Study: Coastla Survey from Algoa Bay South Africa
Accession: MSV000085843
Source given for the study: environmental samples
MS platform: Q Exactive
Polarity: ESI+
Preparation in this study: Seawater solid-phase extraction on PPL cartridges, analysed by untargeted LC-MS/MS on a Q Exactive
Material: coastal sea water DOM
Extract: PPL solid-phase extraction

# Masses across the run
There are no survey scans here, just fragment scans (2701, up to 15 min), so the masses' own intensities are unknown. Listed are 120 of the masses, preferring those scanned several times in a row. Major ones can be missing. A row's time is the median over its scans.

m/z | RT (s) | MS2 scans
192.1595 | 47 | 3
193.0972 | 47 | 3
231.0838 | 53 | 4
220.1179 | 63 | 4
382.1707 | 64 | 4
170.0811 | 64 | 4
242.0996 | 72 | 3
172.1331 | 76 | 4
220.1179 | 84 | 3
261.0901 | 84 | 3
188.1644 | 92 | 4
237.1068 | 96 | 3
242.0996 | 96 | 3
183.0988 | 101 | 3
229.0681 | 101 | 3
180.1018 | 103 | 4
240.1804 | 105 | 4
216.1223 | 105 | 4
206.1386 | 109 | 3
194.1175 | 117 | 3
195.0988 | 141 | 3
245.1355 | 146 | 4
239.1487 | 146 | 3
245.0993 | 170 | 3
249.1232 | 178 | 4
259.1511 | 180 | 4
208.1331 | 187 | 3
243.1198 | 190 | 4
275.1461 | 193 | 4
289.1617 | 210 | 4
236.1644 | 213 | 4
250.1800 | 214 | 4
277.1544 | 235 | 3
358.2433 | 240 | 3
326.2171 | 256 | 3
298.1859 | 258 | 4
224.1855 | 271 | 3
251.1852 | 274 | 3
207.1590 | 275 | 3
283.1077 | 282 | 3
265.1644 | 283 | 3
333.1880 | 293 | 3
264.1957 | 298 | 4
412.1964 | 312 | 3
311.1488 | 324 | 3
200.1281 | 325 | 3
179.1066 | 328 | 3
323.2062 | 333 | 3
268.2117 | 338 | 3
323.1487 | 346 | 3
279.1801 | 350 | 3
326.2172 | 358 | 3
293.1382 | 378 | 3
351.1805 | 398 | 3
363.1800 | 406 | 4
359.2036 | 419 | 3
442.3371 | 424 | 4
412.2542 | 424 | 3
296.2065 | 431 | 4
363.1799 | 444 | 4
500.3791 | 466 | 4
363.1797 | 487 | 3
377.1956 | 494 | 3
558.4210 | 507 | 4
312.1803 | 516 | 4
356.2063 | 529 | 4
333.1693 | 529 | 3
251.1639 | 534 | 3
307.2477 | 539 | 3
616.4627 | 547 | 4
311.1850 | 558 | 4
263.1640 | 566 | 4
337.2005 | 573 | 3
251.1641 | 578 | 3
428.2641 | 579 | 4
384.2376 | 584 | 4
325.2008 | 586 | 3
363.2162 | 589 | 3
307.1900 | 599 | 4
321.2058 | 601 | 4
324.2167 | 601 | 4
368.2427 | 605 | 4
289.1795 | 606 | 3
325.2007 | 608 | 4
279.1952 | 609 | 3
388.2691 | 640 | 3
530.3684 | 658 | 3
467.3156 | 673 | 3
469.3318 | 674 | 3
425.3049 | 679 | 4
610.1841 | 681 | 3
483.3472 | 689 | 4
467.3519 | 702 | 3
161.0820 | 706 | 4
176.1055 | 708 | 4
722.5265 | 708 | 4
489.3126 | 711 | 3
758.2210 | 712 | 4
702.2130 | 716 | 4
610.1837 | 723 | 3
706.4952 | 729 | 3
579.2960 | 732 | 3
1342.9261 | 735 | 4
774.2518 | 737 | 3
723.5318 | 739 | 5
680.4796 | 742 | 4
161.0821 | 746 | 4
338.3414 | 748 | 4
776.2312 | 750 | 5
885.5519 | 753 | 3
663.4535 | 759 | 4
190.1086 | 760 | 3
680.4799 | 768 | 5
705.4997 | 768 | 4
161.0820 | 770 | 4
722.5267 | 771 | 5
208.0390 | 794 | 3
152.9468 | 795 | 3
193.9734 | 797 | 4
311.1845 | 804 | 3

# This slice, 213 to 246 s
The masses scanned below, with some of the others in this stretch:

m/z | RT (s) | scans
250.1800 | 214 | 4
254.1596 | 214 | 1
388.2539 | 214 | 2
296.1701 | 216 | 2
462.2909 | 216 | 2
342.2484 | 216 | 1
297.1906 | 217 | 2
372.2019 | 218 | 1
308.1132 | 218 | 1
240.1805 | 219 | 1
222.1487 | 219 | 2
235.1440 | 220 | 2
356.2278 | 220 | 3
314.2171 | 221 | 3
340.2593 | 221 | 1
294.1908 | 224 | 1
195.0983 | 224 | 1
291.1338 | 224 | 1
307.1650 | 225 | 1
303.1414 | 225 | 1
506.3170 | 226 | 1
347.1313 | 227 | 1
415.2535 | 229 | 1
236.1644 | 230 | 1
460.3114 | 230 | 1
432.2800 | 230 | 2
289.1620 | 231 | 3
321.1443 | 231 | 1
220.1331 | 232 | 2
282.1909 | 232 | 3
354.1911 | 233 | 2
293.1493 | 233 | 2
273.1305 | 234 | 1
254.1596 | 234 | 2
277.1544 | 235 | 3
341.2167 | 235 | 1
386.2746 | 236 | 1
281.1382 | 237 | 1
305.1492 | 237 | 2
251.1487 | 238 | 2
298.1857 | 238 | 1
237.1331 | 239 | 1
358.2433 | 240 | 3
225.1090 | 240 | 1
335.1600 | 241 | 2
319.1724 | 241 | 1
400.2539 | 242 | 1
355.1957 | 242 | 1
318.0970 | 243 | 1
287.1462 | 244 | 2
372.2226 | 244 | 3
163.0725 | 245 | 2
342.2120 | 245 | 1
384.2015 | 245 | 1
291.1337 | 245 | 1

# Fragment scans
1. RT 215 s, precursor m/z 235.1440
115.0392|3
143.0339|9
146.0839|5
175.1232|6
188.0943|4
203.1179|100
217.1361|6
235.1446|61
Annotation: Likely formula C13H18N2O2 ([M+H]+, ion C13H19N2O2+). Estimated probability 0.71.
Peak assignments: 235.1446 = precursor; 203.1179 = C12H15N2O+; 175.1232 = C11H15N2+

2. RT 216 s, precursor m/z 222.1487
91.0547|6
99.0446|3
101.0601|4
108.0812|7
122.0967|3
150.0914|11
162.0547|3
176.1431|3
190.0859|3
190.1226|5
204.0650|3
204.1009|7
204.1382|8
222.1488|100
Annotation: The ion is C13H20NO2+. Estimated probability 1.00.
Peak assignments: 222.1488 = precursor; 204.1382 = C13H18NO+; 190.1226 = C12H16NO+; 176.1431 = C12H18N+; 150.0914 = C9H12NO+; 122.0967 = C8H12N+; 108.0812 = C7H10N+; 101.0601 = C5H9O2+; 99.0446 = C5H7O2+; 91.0547 = C7H7+

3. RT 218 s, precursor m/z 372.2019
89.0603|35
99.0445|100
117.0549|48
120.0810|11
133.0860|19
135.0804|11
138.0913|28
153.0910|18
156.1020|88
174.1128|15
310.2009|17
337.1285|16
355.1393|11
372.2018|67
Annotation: The ion is C18H30NO7+. Estimated probability 0.99.
Peak assignments: 372.2018 = precursor; 310.2009 = C17H28NO4+; 174.1128 = C8H16NO3+; 156.1020 = C8H14NO2+; 153.0910 = C9H13O2+; 138.0913 = C8H12NO+; 135.0804 = C9H11O+; 120.0810 = C8H10N+; 117.0549 = C5H9O3+; 99.0445 = C5H7O2+; 89.0603 = C4H9O2+

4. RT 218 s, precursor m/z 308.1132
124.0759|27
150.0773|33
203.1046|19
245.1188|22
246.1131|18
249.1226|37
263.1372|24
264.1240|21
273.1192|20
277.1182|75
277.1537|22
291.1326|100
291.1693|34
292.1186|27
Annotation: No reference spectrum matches. No confident formula. Precursor loses CO2 to 264.1240. Small ions: 150.0773 C6H8N5+, 124.0759 C7H10NO+.

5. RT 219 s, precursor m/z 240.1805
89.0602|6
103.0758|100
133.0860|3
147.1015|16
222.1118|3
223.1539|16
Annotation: [M+NH4]+ of C10H22O5: Tetraglyme, COCCOCCOCCOCCOC. Estimated probability 0.97.
Possible structures for C10H22O5 [M+NH4]+ (probability): Tetraglyme, COCCOCCOCCOCCOC: 97%; not listed: 3%
Peak assignments: 223.1539 = C10H23O5+; 147.1015 = C7H15O3+ from *CCOCCOCCOC; 103.0758 = C5H11O2+ from *CCOCCOC; 89.0602 = C4H9O2+ from *COCCOC

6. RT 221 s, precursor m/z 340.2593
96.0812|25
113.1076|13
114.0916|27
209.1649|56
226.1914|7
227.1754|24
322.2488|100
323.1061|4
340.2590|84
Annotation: Likely O=C1CCCCCNC(=O)CCCCCNC(=O)CCCCCN1 (C18H33N3O3, [M+H]+). Estimated probability 0.75.
Possible structures for C18H33N3O3 [M+H]+ (probability): O=C1CCCCCNC(=O)CCCCCNC(=O)CCCCCN1: 75%; not listed: 25%
Peak assignments: 340.2590 = precursor; 322.2488 = C18H32N3O2+; 227.1754 = C12H23N2O2+; 226.1914 = C12H24N3O+; 209.1649 = C12H21N2O+; 114.0916 = C6H12NO+; 113.1076 = C6H13N2+; 96.0812 = C6H10N+

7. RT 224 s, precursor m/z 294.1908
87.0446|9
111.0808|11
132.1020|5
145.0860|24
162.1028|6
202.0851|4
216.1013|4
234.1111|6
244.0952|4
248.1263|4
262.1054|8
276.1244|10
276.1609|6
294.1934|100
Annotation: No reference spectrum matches. No confident formula. Small ions: 162.1028 C9H12N3+, 145.0860 C7H13O3+, 132.1020 C6H14NO2+, 111.0808 C7H11O+.

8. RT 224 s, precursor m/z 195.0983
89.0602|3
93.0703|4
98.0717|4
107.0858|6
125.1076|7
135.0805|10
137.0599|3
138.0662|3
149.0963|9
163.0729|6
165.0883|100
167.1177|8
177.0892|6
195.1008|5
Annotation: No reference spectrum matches. Formula candidates: C7H11N6O+ 0.16. Precursor loses CH2O to 165.0883. Small ions: 125.1076 C7H13N2+.

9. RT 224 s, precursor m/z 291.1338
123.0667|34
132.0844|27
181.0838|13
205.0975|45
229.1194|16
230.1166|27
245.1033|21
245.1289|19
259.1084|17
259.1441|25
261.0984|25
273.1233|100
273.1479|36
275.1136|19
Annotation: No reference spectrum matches. No confident formula. Precursor loses H2O to 273.1233, CH4O to 259.1084, CH2O2 to 245.1289. Small ions: 123.0667 C5H7N4+.

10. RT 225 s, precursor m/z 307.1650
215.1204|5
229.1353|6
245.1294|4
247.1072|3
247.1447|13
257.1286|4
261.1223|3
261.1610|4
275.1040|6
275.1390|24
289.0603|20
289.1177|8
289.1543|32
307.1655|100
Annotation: Likely formula C16H22N2O4 ([M+H]+, ion C16H23N2O4+). Estimated probability 0.79.
Possible structures for C16H22N2O4 [M+H]+ (probability): Diatretol, COC1(CC(C)C)NC(=O)C(O)(Cc2ccccc2)NC1=O: 15%; not listed: 85%
Peak assignments: 307.1655 = precursor; 289.1543 = C16H21N2O3+; 275.1390 = C15H19N2O3+; 257.1286 = C15H17N2O2+; 247.1447 = C14H19N2O2+; 247.1072 = C13H15N2O3+; 245.1294 = C14H17N2O2+

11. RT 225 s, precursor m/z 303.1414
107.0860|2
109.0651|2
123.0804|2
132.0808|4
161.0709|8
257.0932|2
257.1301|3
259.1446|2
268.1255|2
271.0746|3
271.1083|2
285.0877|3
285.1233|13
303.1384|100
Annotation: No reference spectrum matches. No confident formula. Small ions: 132.0808 C9H10N+, 123.0804 C8H11O+, 109.0651 C7H9O+, 107.0860 C8H11+.

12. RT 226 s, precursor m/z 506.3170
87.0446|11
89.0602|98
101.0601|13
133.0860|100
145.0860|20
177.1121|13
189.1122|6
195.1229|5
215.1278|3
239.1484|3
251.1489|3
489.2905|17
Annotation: Likely formula C21H44O12 ([M+NH4]+, ion C21H48NO12+). Estimated probability 0.99.
Possible structures for C21H44O12 [M+NH4]+ (probability): OCCOCCOCCOCCOCCOCC(O)COCCOCCOCCOCCO (in silico): 6%; OCCOCCOCCOCCOCCOCCOCC(O)COCCOCCOCCO (in silico): 6%; not listed: 88%
Peak assignments: 489.2905 = C21H45O12+; 195.1229 = C8H19O5+; 189.1122 = C9H17O4+; 177.1121 = C8H17O4+; 145.0860 = C7H13O3+; 101.0601 = C5H9O2+; 89.0602 = C4H9O2+; 87.0446 = C4H7O2+

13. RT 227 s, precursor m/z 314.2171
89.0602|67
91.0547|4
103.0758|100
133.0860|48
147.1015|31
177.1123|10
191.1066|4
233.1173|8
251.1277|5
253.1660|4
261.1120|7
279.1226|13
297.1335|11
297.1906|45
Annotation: Likely formula C13H28O7 ([M+NH4]+, ion C13H32NO7+). Estimated probability 0.98.
Possible structures for C13H28O7 [M+NH4]+ (probability): hexaethylene glycol monomethyl ether, COCCOCCOCCOCCOCCOCCO: 46%; not listed: 54%
Peak assignments: 297.1906 = C13H29O7+; 147.1015 = C7H15O3+; 103.0758 = C5H11O2+; 89.0602 = C4H9O2+

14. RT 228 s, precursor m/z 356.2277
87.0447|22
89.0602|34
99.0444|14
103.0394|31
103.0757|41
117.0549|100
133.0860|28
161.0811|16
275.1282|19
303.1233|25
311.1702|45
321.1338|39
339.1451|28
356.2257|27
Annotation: Likely formula C15H30O8 ([M+NH4]+, ion C15H34NO8+). Estimated probability 0.80.
Possible structures for C15H30O8 [M+NH4]+ (probability): COCCOCCOCCOCCOCCOCCC(=O)OC: 29%; not listed: 71%
Peak assignments: 356.2257 = precursor; 311.1702 = C13H27O8+; 161.0811 = C7H13O4+; 117.0549 = C5H9O3+; 103.0757 = C5H11O2+; 103.0394 = C4H7O3+; 99.0444 = C5H7O2+; 89.0602 = C4H9O2+; 87.0447 = C4H7O2+

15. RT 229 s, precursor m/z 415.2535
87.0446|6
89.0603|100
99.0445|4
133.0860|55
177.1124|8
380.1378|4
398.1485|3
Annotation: Likely Nonaethylene glycol, OCCOCCOCCOCCOCCOCCOCCOCCOCCO (C18H38O10, [M+H]+). Estimated probability 0.88.
Possible structures for C18H38O10 [M+H]+ (probability): Nonaethylene glycol, OCCOCCOCCOCCOCCOCCOCCOCCOCCO: 88%; not listed: 12%
Peak assignments: 177.1124 = C8H17O4+ from *CCOCCOCCOCCO; 99.0445 = C5H7O2+; 89.0603 = C4H9O2+ from *CCOCCO; 87.0446 = C4H7O2+

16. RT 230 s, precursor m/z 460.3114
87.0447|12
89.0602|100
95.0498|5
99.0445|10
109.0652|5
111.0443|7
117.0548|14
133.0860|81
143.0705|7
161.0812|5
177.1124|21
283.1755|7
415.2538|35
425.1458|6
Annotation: Likely formula C20H42O10 ([M+NH4]+, ion C20H46NO10+). Estimated probability 0.90.
Peak assignments: 415.2538 = C18H39O10+; 283.1755 = C12H27O7+; 177.1124 = C8H17O4+; 161.0812 = C7H13O4+; 143.0705 = C7H11O3+; 117.0548 = C5H9O3+; 111.0443 = C6H7O2+; 109.0652 = C7H9O+; 99.0445 = C5H7O2+; 95.0498 = C6H7O+; 89.0602 = C4H9O2+; 87.0447 = C4H7O2+

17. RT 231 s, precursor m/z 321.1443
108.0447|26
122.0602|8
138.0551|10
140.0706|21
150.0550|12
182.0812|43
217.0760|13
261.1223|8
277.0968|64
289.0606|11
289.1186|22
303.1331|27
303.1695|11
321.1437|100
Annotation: The ion is C16H21N2O5+. This scan alone may not settle the call. Estimated probability 0.95.
Peak assignments: 321.1437 = precursor; 303.1331 = C16H19N2O4+; 289.1186 = C15H17N2O4+; 217.0760 = C15H9N2+; 182.0812 = C9H12NO3+; 150.0550 = C8H8NO2+; 140.0706 = C7H10NO2+; 138.0551 = C7H8NO2+; 122.0602 = C7H8NO+; 108.0447 = C6H6NO+

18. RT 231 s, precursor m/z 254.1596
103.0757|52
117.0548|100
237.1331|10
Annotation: The ion is C10H24NO6+. Estimated probability 1.00. Class: Carboxylic acids and derivatives.
Peak assignments: 237.1331 = C10H21O6+; 117.0548 = C5H9O3+; 103.0757 = C5H11O2+

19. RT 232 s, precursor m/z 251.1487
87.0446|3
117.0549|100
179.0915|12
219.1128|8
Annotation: Likely formula C11H22O6 ([M+H]+, ion C11H23O6+). Estimated probability 0.91.
Peak assignments: 179.0915 = C7H15O5+; 117.0549 = C5H9O3+

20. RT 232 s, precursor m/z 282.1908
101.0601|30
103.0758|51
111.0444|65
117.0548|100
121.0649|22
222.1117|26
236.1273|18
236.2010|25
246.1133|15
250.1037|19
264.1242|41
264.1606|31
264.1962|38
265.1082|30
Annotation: Likely formula C12H24O6 ([M+NH4]+, ion C12H28NO6+).

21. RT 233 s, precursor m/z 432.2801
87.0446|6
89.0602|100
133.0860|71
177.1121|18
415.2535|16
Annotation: Appears at about the same time as scan 15, and together they fit one molecule, C18H38O10, as [M+H]+ there and [M+NH4]+ here. Likely Nonaethylene glycol, OCCOCCOCCOCCOCCOCCOCCOCCOCCO (C18H38O10, [M+NH4]+). Estimated probability 0.88.
Possible structures for C18H38O10 [M+NH4]+ (probability): Nonaethylene glycol, OCCOCCOCCOCCOCCOCCOCCOCCOCCO: 88%; not listed: 12%
Peak assignments: 415.2535 = C18H39O10+; 177.1121 = C8H17O4+ from *CCOCCOCCOCCO; 89.0602 = C4H9O2+ from *CCOCCO; 87.0446 = C4H7O2+

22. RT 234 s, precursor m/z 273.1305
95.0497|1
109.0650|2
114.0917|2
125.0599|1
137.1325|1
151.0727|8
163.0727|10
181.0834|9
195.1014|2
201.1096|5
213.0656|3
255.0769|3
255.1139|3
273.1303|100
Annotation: Comes out with scan 19, and together they fit one molecule, C11H22O6, as [M+H]+ there and [M+Na]+ here. Without that clue: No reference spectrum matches. No confident formula. Small ions: 109.0650 C7H9O+.

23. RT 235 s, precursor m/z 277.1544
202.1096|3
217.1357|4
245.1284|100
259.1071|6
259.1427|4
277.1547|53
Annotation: Best ion formula, uncertain: C15H21N2O3+. Estimated probability 0.74.
Possible structures for C15H20N2O3 [M+H]+ (probability): COC12ONC(c3ccccc3O)C1N1CCC2CC1: 18%; not listed: 82%
Peak assignments: 277.1547 = precursor; 245.1284 = C14H17N2O2+

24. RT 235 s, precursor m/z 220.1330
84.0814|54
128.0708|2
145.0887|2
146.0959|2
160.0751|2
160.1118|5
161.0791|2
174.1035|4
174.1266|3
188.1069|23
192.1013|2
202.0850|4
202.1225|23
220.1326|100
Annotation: Likely formula C13H17NO2 ([M+H]+, ion C13H18NO2+). Estimated probability 0.82.
Peak assignments: 220.1326 = precursor; 202.1225 = C13H16NO+; 188.1069 = C12H14NO+; 160.1118 = C11H14N+; 84.0814 = C5H10N+

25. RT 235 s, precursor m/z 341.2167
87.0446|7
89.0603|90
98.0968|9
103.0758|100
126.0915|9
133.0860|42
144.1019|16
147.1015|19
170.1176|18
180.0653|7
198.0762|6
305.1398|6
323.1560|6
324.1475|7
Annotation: Tentatively COCCOCCOCCOCCOCCOCCOCCO (C15H32O8, [M+H]+). Estimated probability 0.63.
Possible structures for C15H32O8 [M+H]+ (probability): COCCOCCOCCOCCOCCOCCOCCO: 63%; not listed: 37%
Peak assignments: 147.1015 = C7H15O3+; 103.0758 = C5H11O2+; 89.0603 = C4H9O2+; 87.0446 = C4H7O2+

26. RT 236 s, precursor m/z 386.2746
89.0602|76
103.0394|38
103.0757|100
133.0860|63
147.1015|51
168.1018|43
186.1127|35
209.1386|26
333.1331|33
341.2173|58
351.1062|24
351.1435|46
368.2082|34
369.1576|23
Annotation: Best ion formula, uncertain: C17H40NO8+. The call may need more than this one scan. Estimated probability 0.71.
Peak assignments: 341.2173 = C15H33O8+; 209.1386 = C9H21O5+; 186.1127 = C9H16NO3+; 168.1018 = C9H14NO2+; 147.1015 = C7H15O3+; 103.0757 = C5H11O2+; 103.0394 = C4H7O3+; 89.0602 = C4H9O2+

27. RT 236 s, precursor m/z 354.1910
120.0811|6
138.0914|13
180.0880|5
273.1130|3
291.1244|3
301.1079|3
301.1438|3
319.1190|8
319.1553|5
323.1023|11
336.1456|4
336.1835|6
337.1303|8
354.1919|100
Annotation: Best ion formula, uncertain: C18H28NO6+.

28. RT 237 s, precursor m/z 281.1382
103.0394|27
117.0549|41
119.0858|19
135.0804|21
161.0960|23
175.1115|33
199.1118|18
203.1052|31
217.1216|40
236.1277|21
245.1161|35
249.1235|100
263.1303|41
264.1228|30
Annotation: Likely formula C15H20O5 ([M+H]+, ion C15H21O5+). Estimated probability 0.92.
Peak assignments: 217.1216 = C14H17O2+; 199.1118 = C14H15O+; 175.1115 = C12H15O+; 161.0960 = C11H13O+; 135.0804 = C9H11O+; 119.0858 = C9H11+; 117.0549 = C5H9O3+; 103.0394 = C4H7O3+

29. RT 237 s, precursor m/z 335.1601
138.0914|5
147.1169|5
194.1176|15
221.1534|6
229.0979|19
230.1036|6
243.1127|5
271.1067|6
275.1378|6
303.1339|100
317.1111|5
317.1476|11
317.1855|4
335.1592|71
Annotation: The ion is C17H23N2O5+. Estimated probability 0.90.
Peak assignments: 335.1592 = precursor; 303.1339 = C16H19N2O4+; 243.1127 = C14H15N2O2+; 229.0979 = C13H13N2O2+; 221.1534 = C14H21O2+; 194.1176 = C11H16NO2+; 147.1169 = C11H15+; 138.0914 = C8H12NO+

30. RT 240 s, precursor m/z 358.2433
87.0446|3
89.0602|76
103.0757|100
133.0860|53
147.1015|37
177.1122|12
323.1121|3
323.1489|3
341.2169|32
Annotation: Appears at about the same time as scan 25, and together they fit one molecule, C15H32O8, as [M+H]+ there and [M+NH4]+ here. Likely COCCOCCOCCOCCOCCOCCOCCO (C15H32O8, [M+NH4]+). Estimated probability 0.76. Class: Organooxygen compounds.
Possible structures for C15H32O8 [M+NH4]+ (probability): COCCOCCOCCOCCOCCOCCOCCO: 76%; not listed: 24%
Peak assignments: 341.2169 = C15H33O8+; 177.1122 = C8H17O4+; 147.1015 = C7H15O3+ from *CCOCCOCCOC; 103.0757 = C5H11O2+ from *CCOCCOC; 89.0602 = C4H9O2+

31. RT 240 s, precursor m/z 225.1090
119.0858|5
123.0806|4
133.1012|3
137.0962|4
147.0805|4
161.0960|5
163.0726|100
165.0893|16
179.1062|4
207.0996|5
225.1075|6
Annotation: Best ion formula, uncertain: C10H18NaO4+. The call may need more than this one scan. Estimated probability 0.62.
Peak assignments: 225.1075 = precursor; 207.0996 = C10H16NaO3+; 165.0893 = C8H14NaO2+; 163.0726 = C8H12NaO2+; 123.0806 = C8H11O+; 119.0858 = C9H11+

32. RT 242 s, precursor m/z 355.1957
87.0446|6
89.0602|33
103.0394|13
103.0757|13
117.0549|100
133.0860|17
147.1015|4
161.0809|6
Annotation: Tentatively COC(=O)COCCOCCOCCOCCOCCOCCO (C15H30O9, [M+H]+). Estimated probability 0.59.
Possible structures for C15H30O9 [M+H]+ (probability): COC(=O)COCCOCCOCCOCCOCCOCCO: 59%; not listed: 41%
Peak assignments: 161.0809 = C7H13O4+; 147.1015 = C7H15O3+; 117.0549 = C5H9O3+; 103.0757 = C5H11O2+; 103.0394 = C4H7O3+; 89.0602 = C4H9O2+; 87.0446 = C4H7O2+

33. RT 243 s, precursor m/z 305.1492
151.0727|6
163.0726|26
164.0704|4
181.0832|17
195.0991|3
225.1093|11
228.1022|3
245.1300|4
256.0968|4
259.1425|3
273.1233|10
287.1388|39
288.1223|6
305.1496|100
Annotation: The ion is C16H21N2O4+. This scan alone may not settle the call.

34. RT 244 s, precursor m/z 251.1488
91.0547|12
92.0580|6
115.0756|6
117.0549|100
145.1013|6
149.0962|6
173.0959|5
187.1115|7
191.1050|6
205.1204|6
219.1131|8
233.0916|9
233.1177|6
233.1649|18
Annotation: Likely formula C11H22O6 ([M+H]+, ion C11H23O6+). Estimated probability 0.90.
Peak assignments: 149.0962 = C10H13O+; 117.0549 = C5H9O3+; 115.0756 = C6H11O2+; 91.0547 = C7H7+

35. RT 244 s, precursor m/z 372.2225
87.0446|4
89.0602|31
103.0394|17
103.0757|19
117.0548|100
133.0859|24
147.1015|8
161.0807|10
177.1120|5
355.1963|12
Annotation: Comes out with scan 32, and the two masses fit one molecule, C15H30O9, as [M+H]+ there and [M+NH4]+ here. Likely COC(=O)COCCOCCOCCOCCOCCOCCO (C15H30O9, [M+NH4]+). Estimated probability 0.73.
Possible structures for C15H30O9 [M+NH4]+ (probability): COC(=O)COCCOCCOCCOCCOCCOCCO: 73%; O=C(O)CCOCCOCCOCCOCCOCCOCCO: 5%; not listed: 22%
Peak assignments: 355.1963 = C15H31O9+; 177.1120 = C8H17O4+ from *CCOCCOCCOCCO; 161.0807 = C7H13O4+; 147.1015 = C7H15O3+; 117.0548 = C5H9O3+; 103.0757 = C5H11O2+; 103.0394 = C4H7O3+; 89.0602 = C4H9O2+ from *CCOCCO; 87.0446 = C4H7O2+

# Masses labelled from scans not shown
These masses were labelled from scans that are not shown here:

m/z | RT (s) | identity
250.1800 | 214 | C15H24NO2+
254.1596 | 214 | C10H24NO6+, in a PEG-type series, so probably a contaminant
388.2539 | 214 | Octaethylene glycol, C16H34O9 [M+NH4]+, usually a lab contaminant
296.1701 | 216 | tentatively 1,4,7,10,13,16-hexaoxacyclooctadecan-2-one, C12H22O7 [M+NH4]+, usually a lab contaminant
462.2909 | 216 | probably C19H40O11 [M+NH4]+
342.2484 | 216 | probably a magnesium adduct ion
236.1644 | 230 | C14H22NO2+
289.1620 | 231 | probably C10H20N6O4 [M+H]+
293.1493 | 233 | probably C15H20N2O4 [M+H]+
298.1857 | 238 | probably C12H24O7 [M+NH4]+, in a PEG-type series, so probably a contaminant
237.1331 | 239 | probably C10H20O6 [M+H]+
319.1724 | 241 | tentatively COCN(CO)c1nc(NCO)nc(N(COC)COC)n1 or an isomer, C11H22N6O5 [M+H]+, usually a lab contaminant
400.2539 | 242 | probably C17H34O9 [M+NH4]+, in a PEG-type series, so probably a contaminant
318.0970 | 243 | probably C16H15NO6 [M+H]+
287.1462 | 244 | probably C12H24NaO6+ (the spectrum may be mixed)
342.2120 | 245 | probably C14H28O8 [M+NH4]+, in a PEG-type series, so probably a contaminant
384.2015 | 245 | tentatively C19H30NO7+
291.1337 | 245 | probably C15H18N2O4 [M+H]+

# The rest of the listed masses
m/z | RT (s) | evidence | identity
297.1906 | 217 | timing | probably [M+H]+ of the molecule that gives 314.2171 (C13H28O7), in a PEG-type series, so probably a contaminant
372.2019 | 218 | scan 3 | C18H30NO7+
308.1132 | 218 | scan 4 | unassigned
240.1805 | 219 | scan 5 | Tetraglyme, C10H22O5 [M+NH4]+, usually a lab contaminant
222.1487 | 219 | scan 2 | C13H20NO2+
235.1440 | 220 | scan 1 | probably C13H18N2O2 [M+H]+
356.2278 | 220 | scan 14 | probably C15H30O8 [M+NH4]+, in a PEG-type series, so probably a contaminant
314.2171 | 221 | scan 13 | probably C13H28O7 [M+NH4]+, in a PEG-type series, so probably a contaminant
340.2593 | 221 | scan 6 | likely O=C1CCCCCNC(=O)CCCCCNC(=O)CCCCCN1, C18H33N3O3 [M+H]+, usually a lab contaminant
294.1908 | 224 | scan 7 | unassigned
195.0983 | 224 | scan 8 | unassigned
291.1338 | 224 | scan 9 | unassigned
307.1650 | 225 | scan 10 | probably C16H22N2O4 [M+H]+
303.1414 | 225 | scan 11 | unassigned
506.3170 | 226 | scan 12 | probably C21H44O12 [M+NH4]+
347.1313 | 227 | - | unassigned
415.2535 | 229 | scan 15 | likely Nonaethylene glycol, C18H38O10 [M+H]+, usually a lab contaminant
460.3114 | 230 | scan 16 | probably C20H42O10 [M+NH4]+, in a PEG-type series, so probably a contaminant
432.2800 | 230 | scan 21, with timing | probably [M+NH4]+ of the molecule that gives 415.2535 (likely Nonaethylene glycol), usually a lab contaminant
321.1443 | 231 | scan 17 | probably C16H21N2O5+
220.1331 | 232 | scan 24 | probably C13H17NO2 [M+H]+
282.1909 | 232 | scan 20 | probably C12H24O6 [M+NH4]+
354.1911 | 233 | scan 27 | tentatively C18H28NO6+
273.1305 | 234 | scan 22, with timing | probably [M+Na]+ of the molecule that gives 251.1487 (C11H22O6)
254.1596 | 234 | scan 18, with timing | probably [M+NH4]+ of the molecule that gives 237.1331 (C10H20O6)
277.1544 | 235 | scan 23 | tentatively C15H21N2O3+
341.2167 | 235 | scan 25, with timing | probably [M+H]+ of the molecule that gives 358.2433 (likely COCCOCCOCCOCCOCCOCCOCCO), usually a lab contaminant
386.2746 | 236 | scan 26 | tentatively C17H40NO8+
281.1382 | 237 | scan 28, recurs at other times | probably C15H20O5 [M+H]+ (perhaps background, or a peak's tail)
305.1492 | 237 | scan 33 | probably C16H21N2O4+
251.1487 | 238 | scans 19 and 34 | probably C11H22O6 [M+H]+
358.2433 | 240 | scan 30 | likely COCCOCCOCCOCCOCCOCCOCCO, C15H32O8 [M+NH4]+, usually a lab contaminant
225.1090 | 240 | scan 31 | tentatively C10H18NaO4+
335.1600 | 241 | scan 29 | C17H23N2O5+
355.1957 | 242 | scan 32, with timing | probably [M+H]+ of the molecule that gives 372.2226 (likely COC(=O)COCCOCCOCCOCCOCCOCCO), usually a lab contaminant
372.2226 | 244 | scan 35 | likely COC(=O)COCCOCCOCCOCCOCCOCCO, C15H30O9 [M+NH4]+, usually a lab contaminant
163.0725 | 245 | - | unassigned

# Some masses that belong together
- At 221 s, 2 masses probably come from one molecule, C13H28O7, in a PEG-type series, so probably a contaminant: 314.2171 [M+NH4]+ and 297.1906 [M+H]+.
- At 229 s, 2 masses probably come from one molecule, likely Nonaethylene glycol (C18H38O10), usually a lab contaminant: 415.2535 [M+H]+ and 432.2800 [M+NH4]+.
- At 238 s, 2 masses probably come from one molecule, C11H22O6: 251.1487 [M+H]+ and 273.1305 [M+Na]+.
- At 239 s, 2 masses probably come from one molecule, C10H20O6: 237.1331 [M+H]+ and 254.1596 [M+NH4]+.
- At 240 s, 2 masses probably come from one molecule, likely COCCOCCOCCOCCOCCOCCOCCO (C15H32O8), usually a lab contaminant: 358.2433 [M+NH4]+ and 341.2167 [M+H]+.
- At 244 s, 2 masses probably come from one molecule, likely COC(=O)COCCOCCOCCOCCOCCOCCO (C15H30O9), usually a lab contaminant: 372.2226 [M+NH4]+ and 355.1957 [M+H]+.